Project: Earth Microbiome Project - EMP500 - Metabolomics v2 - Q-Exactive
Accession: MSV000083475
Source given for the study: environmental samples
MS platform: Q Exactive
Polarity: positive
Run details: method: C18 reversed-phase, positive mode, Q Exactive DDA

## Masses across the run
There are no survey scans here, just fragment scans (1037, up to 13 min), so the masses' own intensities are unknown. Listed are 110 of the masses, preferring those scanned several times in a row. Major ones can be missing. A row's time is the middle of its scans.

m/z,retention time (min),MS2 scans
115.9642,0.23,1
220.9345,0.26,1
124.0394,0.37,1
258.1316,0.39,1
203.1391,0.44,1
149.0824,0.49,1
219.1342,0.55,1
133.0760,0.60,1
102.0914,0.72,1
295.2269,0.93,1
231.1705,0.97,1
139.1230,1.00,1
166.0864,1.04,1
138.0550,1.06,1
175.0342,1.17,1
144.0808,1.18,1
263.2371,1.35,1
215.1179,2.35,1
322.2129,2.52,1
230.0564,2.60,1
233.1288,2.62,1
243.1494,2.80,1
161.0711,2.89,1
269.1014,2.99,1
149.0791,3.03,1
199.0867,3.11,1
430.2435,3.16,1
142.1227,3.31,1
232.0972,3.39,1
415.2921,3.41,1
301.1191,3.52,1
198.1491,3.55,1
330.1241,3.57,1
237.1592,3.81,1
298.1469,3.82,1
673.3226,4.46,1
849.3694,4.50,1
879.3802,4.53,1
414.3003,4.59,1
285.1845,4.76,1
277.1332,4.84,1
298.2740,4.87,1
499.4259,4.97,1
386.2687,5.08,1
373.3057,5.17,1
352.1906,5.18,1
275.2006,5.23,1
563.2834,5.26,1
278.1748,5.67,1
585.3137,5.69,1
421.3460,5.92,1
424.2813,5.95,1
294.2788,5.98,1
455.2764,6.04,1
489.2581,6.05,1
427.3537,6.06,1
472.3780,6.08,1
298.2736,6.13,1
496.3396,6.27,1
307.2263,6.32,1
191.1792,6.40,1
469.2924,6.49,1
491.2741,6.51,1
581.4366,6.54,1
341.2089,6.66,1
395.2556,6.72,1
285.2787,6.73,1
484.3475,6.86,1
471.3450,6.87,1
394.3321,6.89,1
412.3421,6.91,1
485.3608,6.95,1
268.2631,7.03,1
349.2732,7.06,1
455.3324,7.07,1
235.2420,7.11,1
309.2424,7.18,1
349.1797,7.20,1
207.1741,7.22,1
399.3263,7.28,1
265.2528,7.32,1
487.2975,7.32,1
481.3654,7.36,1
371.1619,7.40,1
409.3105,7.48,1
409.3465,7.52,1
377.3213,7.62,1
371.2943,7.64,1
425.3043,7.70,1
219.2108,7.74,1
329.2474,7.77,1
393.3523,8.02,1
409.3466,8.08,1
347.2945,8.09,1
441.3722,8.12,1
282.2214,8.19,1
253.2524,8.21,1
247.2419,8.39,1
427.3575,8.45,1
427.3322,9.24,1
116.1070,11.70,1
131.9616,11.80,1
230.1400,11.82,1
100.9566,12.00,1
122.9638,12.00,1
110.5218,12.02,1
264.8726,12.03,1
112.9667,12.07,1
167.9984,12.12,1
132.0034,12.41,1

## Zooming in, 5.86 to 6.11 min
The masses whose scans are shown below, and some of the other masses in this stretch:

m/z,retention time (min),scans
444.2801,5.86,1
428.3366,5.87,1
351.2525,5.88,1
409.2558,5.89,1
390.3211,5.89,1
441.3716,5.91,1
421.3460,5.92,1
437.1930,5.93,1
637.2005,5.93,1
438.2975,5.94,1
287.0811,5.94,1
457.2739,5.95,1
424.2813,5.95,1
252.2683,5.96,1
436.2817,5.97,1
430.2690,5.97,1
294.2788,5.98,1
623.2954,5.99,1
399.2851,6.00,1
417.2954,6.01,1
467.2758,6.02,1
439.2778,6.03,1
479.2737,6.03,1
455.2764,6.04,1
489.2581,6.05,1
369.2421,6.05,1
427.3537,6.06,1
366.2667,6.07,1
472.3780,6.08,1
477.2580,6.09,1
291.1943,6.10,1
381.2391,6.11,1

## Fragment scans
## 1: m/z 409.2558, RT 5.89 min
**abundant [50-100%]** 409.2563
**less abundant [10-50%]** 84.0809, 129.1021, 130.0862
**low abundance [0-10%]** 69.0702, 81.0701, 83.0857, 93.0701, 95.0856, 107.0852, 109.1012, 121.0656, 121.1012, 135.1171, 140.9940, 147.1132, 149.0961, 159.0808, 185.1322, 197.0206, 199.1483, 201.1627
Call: Fragments with one fitting formula: 149.0961 C10H13O+, 147.1132 C6H15N2O2+, 135.1171 C10H15+, 130.0862 C6H12NO2+, 129.1021 C6H13N2O+, 121.1012 C9H13+, 109.1012 C8H13+, 107.0852 C8H11+, 95.0856 C7H11+, 93.0701 C7H9+, 84.0809 C5H10N+, 83.0857 C6H11+, 81.0701 C6H9+, 69.0702 C5H9+. Often a marker: 84.0809 (lysine or pipecolate immonium); isomers are possible. Formula candidates: C19H33N6O4+ 0.14. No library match.

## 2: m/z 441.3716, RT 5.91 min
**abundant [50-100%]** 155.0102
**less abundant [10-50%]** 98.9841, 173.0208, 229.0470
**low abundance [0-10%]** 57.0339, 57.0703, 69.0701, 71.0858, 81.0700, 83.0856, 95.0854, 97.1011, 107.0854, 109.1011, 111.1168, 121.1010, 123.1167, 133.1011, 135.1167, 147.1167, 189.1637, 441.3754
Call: Composition C30H49O2+; not identified further. A better scan would help confirm this. Much of the strong signal is not assigned to this ion.

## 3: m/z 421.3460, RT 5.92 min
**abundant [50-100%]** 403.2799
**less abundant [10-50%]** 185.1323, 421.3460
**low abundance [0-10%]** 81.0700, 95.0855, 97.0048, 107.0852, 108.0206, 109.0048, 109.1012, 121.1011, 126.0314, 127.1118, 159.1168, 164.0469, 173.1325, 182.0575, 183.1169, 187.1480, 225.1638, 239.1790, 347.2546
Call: Best ion formula, uncertain: C30H45O+. Much of the strong signal is not assigned to this ion.

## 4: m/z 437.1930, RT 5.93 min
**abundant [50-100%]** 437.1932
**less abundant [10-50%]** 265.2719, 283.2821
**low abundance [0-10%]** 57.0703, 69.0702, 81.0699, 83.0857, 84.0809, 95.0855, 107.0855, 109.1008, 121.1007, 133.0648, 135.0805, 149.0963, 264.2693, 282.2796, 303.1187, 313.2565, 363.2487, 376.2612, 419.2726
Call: Best ion formula, uncertain: C21H34KO7+. A better scan would help confirm this.

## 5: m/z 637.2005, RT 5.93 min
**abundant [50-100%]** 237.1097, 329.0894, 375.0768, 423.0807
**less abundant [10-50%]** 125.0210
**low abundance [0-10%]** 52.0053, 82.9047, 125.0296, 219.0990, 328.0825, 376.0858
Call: Formula candidates: C30H34N2NaO12+ 0.39. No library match.

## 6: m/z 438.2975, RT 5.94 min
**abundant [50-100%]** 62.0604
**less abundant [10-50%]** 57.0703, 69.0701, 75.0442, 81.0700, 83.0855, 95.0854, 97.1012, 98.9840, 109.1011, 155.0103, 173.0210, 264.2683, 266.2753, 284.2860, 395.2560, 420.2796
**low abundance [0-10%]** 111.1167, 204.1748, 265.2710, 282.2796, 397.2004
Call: Ion C21H45NO6P+, likely [M+H]+ of C21H44NO6P; structure open. Estimated probability 0.94.
Fragment ions: 57.0703 = C4H9+; 62.0604 = C2H8NO+; 69.0701 = C5H9+; 75.0442 = C3H7O2+; 81.0700 = C6H9+; 83.0855 = C6H11+; 95.0854 = C7H11+; 97.1012 = C7H13+; 98.9840 = H4O4P+; 109.1011 = C8H13+; 111.1167 = C8H15+; 155.0103 = C3H8O5P+; 173.0210 = C3H10O6P+; 204.1748 = C14H22N+; 264.2683 = C18H34N+; 282.2796 = C18H36NO+; 395.2560 = C19H40O6P+

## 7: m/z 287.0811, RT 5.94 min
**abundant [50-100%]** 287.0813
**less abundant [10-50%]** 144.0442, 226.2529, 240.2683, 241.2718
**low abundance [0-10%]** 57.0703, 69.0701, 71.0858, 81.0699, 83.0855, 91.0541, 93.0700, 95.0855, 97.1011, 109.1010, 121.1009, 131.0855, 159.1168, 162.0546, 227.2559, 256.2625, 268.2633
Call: The ion at 144.0442 would be the monomer if this is a proton-bound dimer. Fragments with one fitting formula: 131.0855 C10H11+, 121.1009 C9H13+, 109.1010 C8H13+, 97.1011 C7H13+, 95.0855 C7H11+, 93.0700 C7H9+, 91.0541 C7H7+, 83.0855 C6H11+, 81.0699 C6H9+, 71.0858 C5H11+, 69.0701 C5H9+, 57.0703 C4H9+. No formula scored well. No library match.

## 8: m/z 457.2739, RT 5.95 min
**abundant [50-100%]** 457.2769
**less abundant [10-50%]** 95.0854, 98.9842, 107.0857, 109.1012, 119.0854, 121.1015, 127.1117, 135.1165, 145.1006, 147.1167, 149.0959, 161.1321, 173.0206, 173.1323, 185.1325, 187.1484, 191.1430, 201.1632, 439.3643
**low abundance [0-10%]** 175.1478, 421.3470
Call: Fragments with one fitting formula: 173.1323 C13H17+, 161.1321 C12H17+, 149.0959 C10H13O+, 147.1167 C11H15+, 145.1006 C11H13+, 135.1165 C10H15+, 127.1117 C8H15O+, 121.1015 C9H13+, 119.0854 C9H11+, 109.1012 C8H13+, 107.0857 C8H11+, 95.0854 C7H11+. No formula scored well. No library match.

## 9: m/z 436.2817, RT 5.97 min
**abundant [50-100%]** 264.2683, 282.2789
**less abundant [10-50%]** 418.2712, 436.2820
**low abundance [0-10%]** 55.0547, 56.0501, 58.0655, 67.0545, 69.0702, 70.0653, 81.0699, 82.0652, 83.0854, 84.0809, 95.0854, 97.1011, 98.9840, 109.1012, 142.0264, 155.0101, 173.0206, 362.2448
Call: Probably LPE O-16:2, C21H42NO6P, as [M+H]+. Estimated probability 0.76.
Fragment ions: 67.0545 = C5H7+; 69.0702 = C5H9+; 70.0653 = C4H8N+; 81.0699 = C6H9+; 83.0854 = C6H11+; 84.0809 = C5H10N+; 95.0854 = C7H11+; 98.9840 = H4O4P+; 109.1012 = C8H13+; 155.0101 = C3H8O5P+; 264.2683 = C18H34N+; 282.2789 = C18H36NO+; 362.2448 = C18H37NO4P+; 418.2712 = C21H41NO5P+; 436.2820 = C21H43NO6P+ precursor

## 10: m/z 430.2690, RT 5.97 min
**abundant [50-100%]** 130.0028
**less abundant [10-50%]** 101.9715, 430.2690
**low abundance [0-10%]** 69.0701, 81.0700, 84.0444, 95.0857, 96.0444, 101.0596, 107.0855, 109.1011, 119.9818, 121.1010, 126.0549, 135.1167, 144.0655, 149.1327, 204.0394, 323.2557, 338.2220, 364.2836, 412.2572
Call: Fragments with one fitting formula: 144.0655 C6H10NO3+. Formula candidates: C20H42NNaO5P+ 0.19. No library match.

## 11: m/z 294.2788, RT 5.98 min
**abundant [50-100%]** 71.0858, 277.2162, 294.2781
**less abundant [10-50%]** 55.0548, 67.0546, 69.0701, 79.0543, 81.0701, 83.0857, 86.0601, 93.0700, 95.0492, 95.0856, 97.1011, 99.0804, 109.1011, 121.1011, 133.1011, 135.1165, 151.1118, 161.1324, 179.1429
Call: Best ion formula, uncertain: C19H36NO+. Another ion of the same compound would help confirm this. Estimated probability 0.82.
Fragment ions: 55.0548 = C4H7+; 67.0546 = C5H7+; 69.0701 = C5H9+; 71.0858 = C5H11+; 79.0543 = C6H7+; 81.0701 = C6H9+; 83.0857 = C6H11+; 86.0601 = C4H8NO+; 93.0700 = C7H9+; 95.0492 = C6H7O+; 95.0856 = C7H11+; 97.1011 = C7H13+; 99.0804 = C6H11O+; 109.1011 = C8H13+; 121.1011 = C9H13+; 133.1011 = C10H13+; 135.1165 = C10H15+; 151.1118 = C10H15O+; 161.1324 = C12H17+; 179.1429 = C12H19O+; 294.2781 = C19H36NO+ precursor

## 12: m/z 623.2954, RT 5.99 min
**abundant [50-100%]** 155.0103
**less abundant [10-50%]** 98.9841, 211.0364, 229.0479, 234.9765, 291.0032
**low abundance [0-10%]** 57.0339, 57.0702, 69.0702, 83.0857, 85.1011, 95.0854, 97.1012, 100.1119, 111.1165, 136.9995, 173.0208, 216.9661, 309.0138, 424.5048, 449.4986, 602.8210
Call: Formula candidates: C30H49NaO10P+ 0.13; C25H53O13P2+ 0.11. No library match.

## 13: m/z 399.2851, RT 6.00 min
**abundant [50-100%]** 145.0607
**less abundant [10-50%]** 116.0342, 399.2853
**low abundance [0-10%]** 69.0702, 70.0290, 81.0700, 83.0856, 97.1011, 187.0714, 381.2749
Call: Composition C21H39N2O5+; not identified further. Estimated probability 0.92.
Fragment ions: 116.0342 = C4H6NO3+; 145.0607 = C5H9N2O3+; 381.2749 = C21H37N2O4+; 399.2853 = C21H39N2O5+ precursor

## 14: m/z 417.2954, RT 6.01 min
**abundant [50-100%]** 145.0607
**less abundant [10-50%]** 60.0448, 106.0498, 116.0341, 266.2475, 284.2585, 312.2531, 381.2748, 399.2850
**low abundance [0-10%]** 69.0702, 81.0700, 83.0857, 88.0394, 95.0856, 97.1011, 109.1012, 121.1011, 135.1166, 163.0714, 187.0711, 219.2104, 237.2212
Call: Ion C21H41N2O6+, likely [M+H]+ of C21H40N2O6; structure open. Estimated probability 0.99.
Fragment ions: 60.0448 = C2H6NO+; 83.0857 = C6H11+; 106.0498 = C3H8NO3+; 116.0341 = C4H6NO3+; 145.0607 = C5H9N2O3+; 163.0714 = C5H11N2O4+; 237.2212 = C16H29O+; 266.2475 = C17H32NO+; 284.2585 = C17H34NO2+; 312.2531 = C18H34NO3+; 381.2748 = C21H37N2O4+; 399.2850 = C21H39N2O5+
Candidates for C21H40N2O6 [M+H]+, with the chance of each: 0.15 CCCCCCCCCCCCCC(O)CC(=O)NCC(=O)NC(CO)C(=O)O (in silico); 0.06 CC(C)CCCCCCCCCCC(O)CC(=O)NCC(=O)NC(CO)C(=O)O (in silico); 0.79 none of these

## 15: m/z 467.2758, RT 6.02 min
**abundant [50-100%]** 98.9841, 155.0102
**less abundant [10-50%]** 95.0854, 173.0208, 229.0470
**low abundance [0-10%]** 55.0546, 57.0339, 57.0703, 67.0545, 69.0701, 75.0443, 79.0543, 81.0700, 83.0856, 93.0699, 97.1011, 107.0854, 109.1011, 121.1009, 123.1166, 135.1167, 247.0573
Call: Composition C22H44O8P+; not identified further. Estimated probability 0.99.
Fragment ions: 67.0545 = C5H7+; 69.0701 = C5H9+; 81.0700 = C6H9+; 83.0856 = C6H11+; 95.0854 = C7H11+; 98.9841 = H4O4P+; 109.1011 = C8H13+; 155.0102 = C3H8O5P+; 173.0208 = C3H10O6P+; 229.0470 = C6H14O7P+

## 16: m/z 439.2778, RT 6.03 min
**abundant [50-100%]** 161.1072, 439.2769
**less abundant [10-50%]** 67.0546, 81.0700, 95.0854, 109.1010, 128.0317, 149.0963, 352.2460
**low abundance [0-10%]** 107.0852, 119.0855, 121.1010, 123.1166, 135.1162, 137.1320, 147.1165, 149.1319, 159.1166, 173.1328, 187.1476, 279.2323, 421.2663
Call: Appears at about the same time as scan 14, and the two masses fit one molecule, C21H40N2O6, as [M+H]+ there and [M+Na]+ here. The ion is then C21H40N2NaO6+.
Fragment ions: 67.0546 = C5H7+; 81.0700 = C6H9+; 95.0854 = C7H11+; 107.0852 = C8H11+; 109.1010 = C8H13+; 119.0855 = C9H11+; 121.1010 = C9H13+; 123.1166 = C9H15+; 128.0317 = C3H7NNaO3+; 135.1162 = C10H15+; 137.1320 = C10H17+; 147.1165 = C11H15+; 149.0963 = C10H13O+; 149.1319 = C11H17+; 159.1166 = C12H15+; 161.1072 = C10H13N2+; 173.1328 = C13H17+; 187.1476 = C14H19+; 279.2323 = C18H31O2+; 352.2460 = C18H35NNaO4+; 421.2663 = C21H38N2NaO5+; 439.2769 = C21H40N2NaO6+ precursor

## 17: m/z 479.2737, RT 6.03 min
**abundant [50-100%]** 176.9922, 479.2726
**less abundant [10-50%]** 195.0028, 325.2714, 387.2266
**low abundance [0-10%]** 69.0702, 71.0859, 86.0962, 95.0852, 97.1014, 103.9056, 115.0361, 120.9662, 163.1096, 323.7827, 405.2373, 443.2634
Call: Best ion formula, uncertain: C21H45NaO8P+. Another ion of the same compound would help confirm this. Estimated probability 0.71.
Fragment ions: 115.0361 = C3H8NaO3+; 176.9922 = C3H7NaO5P+; 195.0028 = C3H9NaO6P+; 325.2714 = C18H38NaO3+; 387.2266 = C18H37NaO5P+; 405.2373 = C18H39NaO6P+; 479.2726 = C21H45NaO8P+ precursor

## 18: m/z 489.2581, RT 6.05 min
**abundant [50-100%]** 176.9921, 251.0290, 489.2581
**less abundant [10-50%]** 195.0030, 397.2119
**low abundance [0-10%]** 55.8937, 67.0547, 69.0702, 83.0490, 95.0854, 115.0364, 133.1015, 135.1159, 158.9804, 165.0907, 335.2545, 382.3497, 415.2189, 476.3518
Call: Tentatively the lipid LPG O-16:2 (C22H43O8P, [M+Na]+). Estimated probability 0.52.
Fragment ions: 95.0854 = C7H11+; 165.0907 = C10H13O2+; 176.9921 = C3H7NaO5P+; 195.0030 = C3H9NaO6P+; 251.0290 = C6H13NaO7P+; 335.2545 = C19H36NaO3+; 397.2119 = C19H35NaO5P+; 489.2581 = C22H43NaO8P+ precursor

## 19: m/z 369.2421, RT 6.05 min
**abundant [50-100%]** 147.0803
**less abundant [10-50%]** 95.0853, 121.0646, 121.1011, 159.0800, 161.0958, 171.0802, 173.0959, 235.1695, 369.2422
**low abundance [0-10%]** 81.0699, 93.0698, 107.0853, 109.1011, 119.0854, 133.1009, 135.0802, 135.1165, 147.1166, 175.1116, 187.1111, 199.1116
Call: Composition C24H33O3+; not identified further. Estimated probability 1.00. Likely class: Steroids and steroid derivatives.
Fragment ions: 81.0699 = C6H9+; 93.0698 = C7H9+; 95.0853 = C7H11+; 107.0853 = C8H11+; 109.1011 = C8H13+; 119.0854 = C9H11+; 121.0646 = C8H9O+; 121.1011 = C9H13+; 133.1009 = C10H13+; 135.0802 = C9H11O+; 135.1165 = C10H15+; 147.0803 = C10H11O+; 147.1166 = C11H15+; 159.0800 = C11H11O+; 161.0958 = C11H13O+; 171.0802 = C12H11O+; 173.0959 = C12H13O+; 175.1116 = C12H15O+; 187.1111 = C13H15O+; 199.1116 = C14H15O+; 235.1695 = C15H23O2+; 369.2422 = C24H33O3+ precursor
Candidates, with the chance of each: 0.17 3-Oxochola-1,4,6-trien-24-oic acid, CC(CCC(=O)O)C1CCC2C3C=CC4=CC(=O)C=CC4(C)C3CCC12C as [M+H]+; 0.12 7alpha-Hydroxy-3-oxochola-1,4-dien-24-oic Acid, CC(CCC(=O)O)C1CCC2C3C(O)CC4=CC(=O)C=CC4(C)C3CCC12C as [M+H-H2O]+; 0.71 none of these

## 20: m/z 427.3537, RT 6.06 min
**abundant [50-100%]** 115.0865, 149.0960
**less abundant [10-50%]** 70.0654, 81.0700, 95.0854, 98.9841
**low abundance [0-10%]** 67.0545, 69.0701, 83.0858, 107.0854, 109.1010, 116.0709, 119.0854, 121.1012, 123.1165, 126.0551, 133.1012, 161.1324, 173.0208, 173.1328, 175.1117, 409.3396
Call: Ion C24H47N2O4+, likely [M+H]+ of C24H46N2O4; structure open. A better scan would help confirm this. Estimated probability 0.75.
Fragment ions: 67.0545 = C5H7+; 69.0701 = C5H9+; 70.0654 = C4H8N+; 81.0700 = C6H9+; 83.0858 = C6H11+; 95.0854 = C7H11+; 107.0854 = C8H11+; 109.1010 = C8H13+; 115.0865 = C5H11N2O+; 116.0709 = C5H10NO2+; 119.0854 = C9H11+; 121.1012 = C9H13+; 123.1165 = C9H15+; 126.0551 = C6H8NO2+; 133.1012 = C10H13+; 149.0960 = C10H13O+; 161.1324 = C12H17+; 173.1328 = C13H17+; 175.1117 = C12H15O+

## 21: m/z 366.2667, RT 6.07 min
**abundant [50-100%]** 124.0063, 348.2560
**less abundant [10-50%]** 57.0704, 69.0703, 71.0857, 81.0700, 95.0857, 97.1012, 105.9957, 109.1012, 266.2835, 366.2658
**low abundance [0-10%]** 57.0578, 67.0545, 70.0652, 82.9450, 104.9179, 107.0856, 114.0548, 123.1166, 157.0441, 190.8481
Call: Ion C18H40NO4S+, likely [M+H]+ of C18H39NO4S; structure open. Estimated probability 0.96.
Fragment ions: 57.0704 = C4H9+; 67.0545 = C5H7+; 69.0703 = C5H9+; 70.0652 = C4H8N+; 71.0857 = C5H11+; 81.0700 = C6H9+; 95.0857 = C7H11+; 97.1012 = C7H13+; 105.9957 = C2H4NO2S+; 107.0856 = C8H11+; 109.1012 = C8H13+; 114.0548 = C5H8NO2+; 123.1166 = C9H15+; 124.0063 = C2H6NO3S+; 266.2835 = C18H36N+; 348.2560 = C18H38NO3S+; 366.2658 = C18H40NO4S+ precursor
Candidates for C18H39NO4S [M+H]+, with the chance of each: 0.49 2-amino-3-hydroxy-octadecane-1-sulfonate, CCCCCCCCCCCCCCCC(O)C(N)CS(=O)(=O)O; 0.51 none of these

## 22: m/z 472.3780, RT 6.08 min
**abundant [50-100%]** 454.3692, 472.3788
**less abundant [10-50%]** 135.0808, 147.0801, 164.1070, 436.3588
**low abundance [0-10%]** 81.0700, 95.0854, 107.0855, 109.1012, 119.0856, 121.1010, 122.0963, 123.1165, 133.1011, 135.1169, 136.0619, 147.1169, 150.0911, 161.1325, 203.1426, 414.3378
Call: Composition C30H50NO3+; not identified further. Estimated probability 0.99.
Fragment ions: 81.0700 = C6H9+; 95.0854 = C7H11+; 107.0855 = C8H11+; 109.1012 = C8H13+; 119.0856 = C9H11+; 121.1010 = C9H13+; 122.0963 = C8H12N+; 123.1165 = C9H15+; 133.1011 = C10H13+; 135.0808 = C9H11O+; 135.1169 = C10H15+; 147.0801 = C10H11O+; 147.1169 = C11H15+; 150.0911 = C9H12NO+; 161.1325 = C12H17+; 164.1070 = C10H14NO+; 203.1426 = C14H19O+; 414.3378 = C27H44NO2+; 436.3588 = C30H46NO+; 454.3692 = C30H48NO2+; 472.3788 = C30H50NO3+ precursor

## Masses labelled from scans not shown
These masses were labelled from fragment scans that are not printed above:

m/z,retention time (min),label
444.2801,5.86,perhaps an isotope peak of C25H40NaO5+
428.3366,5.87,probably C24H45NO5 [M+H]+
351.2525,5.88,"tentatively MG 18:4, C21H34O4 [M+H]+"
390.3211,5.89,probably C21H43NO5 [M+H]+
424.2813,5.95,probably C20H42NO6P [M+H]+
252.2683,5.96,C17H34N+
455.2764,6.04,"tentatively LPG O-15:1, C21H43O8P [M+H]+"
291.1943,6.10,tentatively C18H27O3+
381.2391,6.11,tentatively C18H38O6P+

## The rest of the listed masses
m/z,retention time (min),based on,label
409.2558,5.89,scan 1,unknown
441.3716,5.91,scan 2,probably C30H49O2+ (the spectrum may be mixed)
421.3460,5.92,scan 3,tentatively C30H45O+ (the spectrum may be mixed)
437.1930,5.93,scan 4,tentatively C21H34KO7+
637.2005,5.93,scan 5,unknown
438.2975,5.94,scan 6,probably C21H44NO6P [M+H]+
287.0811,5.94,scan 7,unknown
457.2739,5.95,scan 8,unknown
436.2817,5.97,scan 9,"likely LPE O-16:2, C21H42NO6P [M+H]+"
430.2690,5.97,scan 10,unknown
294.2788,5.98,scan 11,tentatively C19H36NO+
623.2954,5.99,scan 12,unknown
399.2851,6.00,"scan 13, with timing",probably [M+H-H2O]+ of the molecule that gives 417.2954 (C21H40N2O6)
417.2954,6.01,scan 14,probably C21H40N2O6 [M+H]+
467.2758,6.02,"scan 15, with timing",probably [M+H]+ of the molecule that gives 489.2581 (tentatively LPG O-16:2)
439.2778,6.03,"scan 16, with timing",probably [M+Na]+ of the molecule that gives 417.2954 (C21H40N2O6)
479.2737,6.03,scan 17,tentatively C21H45NaO8P+
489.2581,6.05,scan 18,"tentatively LPG O-16:2, C22H43O8P [M+Na]+"
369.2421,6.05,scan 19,C24H33O3+
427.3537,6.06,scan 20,probably C24H46N2O4 [M+H]+
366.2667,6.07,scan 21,probably C18H39NO4S [M+H]+
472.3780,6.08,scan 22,C30H50NO3+
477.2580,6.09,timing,probably [M+Na]+ of the molecule that gives 455.2764 (tentatively LPG O-15:1)

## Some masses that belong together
- At 6.01 min, 3 masses probably come from one molecule, C21H40N2O6: 417.2954 [M+H]+, 439.2778 [M+Na]+ and 399.2851 [M+H-H2O]+.
- At 6.04 min, 2 masses probably come from one molecule, tentatively LPG O-15:1 (C21H43O8P): 455.2764 [M+H]+ and 477.2580 [M+Na]+.
- At 6.05 min, 2 masses probably come from one molecule, tentatively LPG O-16:2 (C22H43O8P): 489.2581 [M+Na]+ and 467.2758 [M+H]+.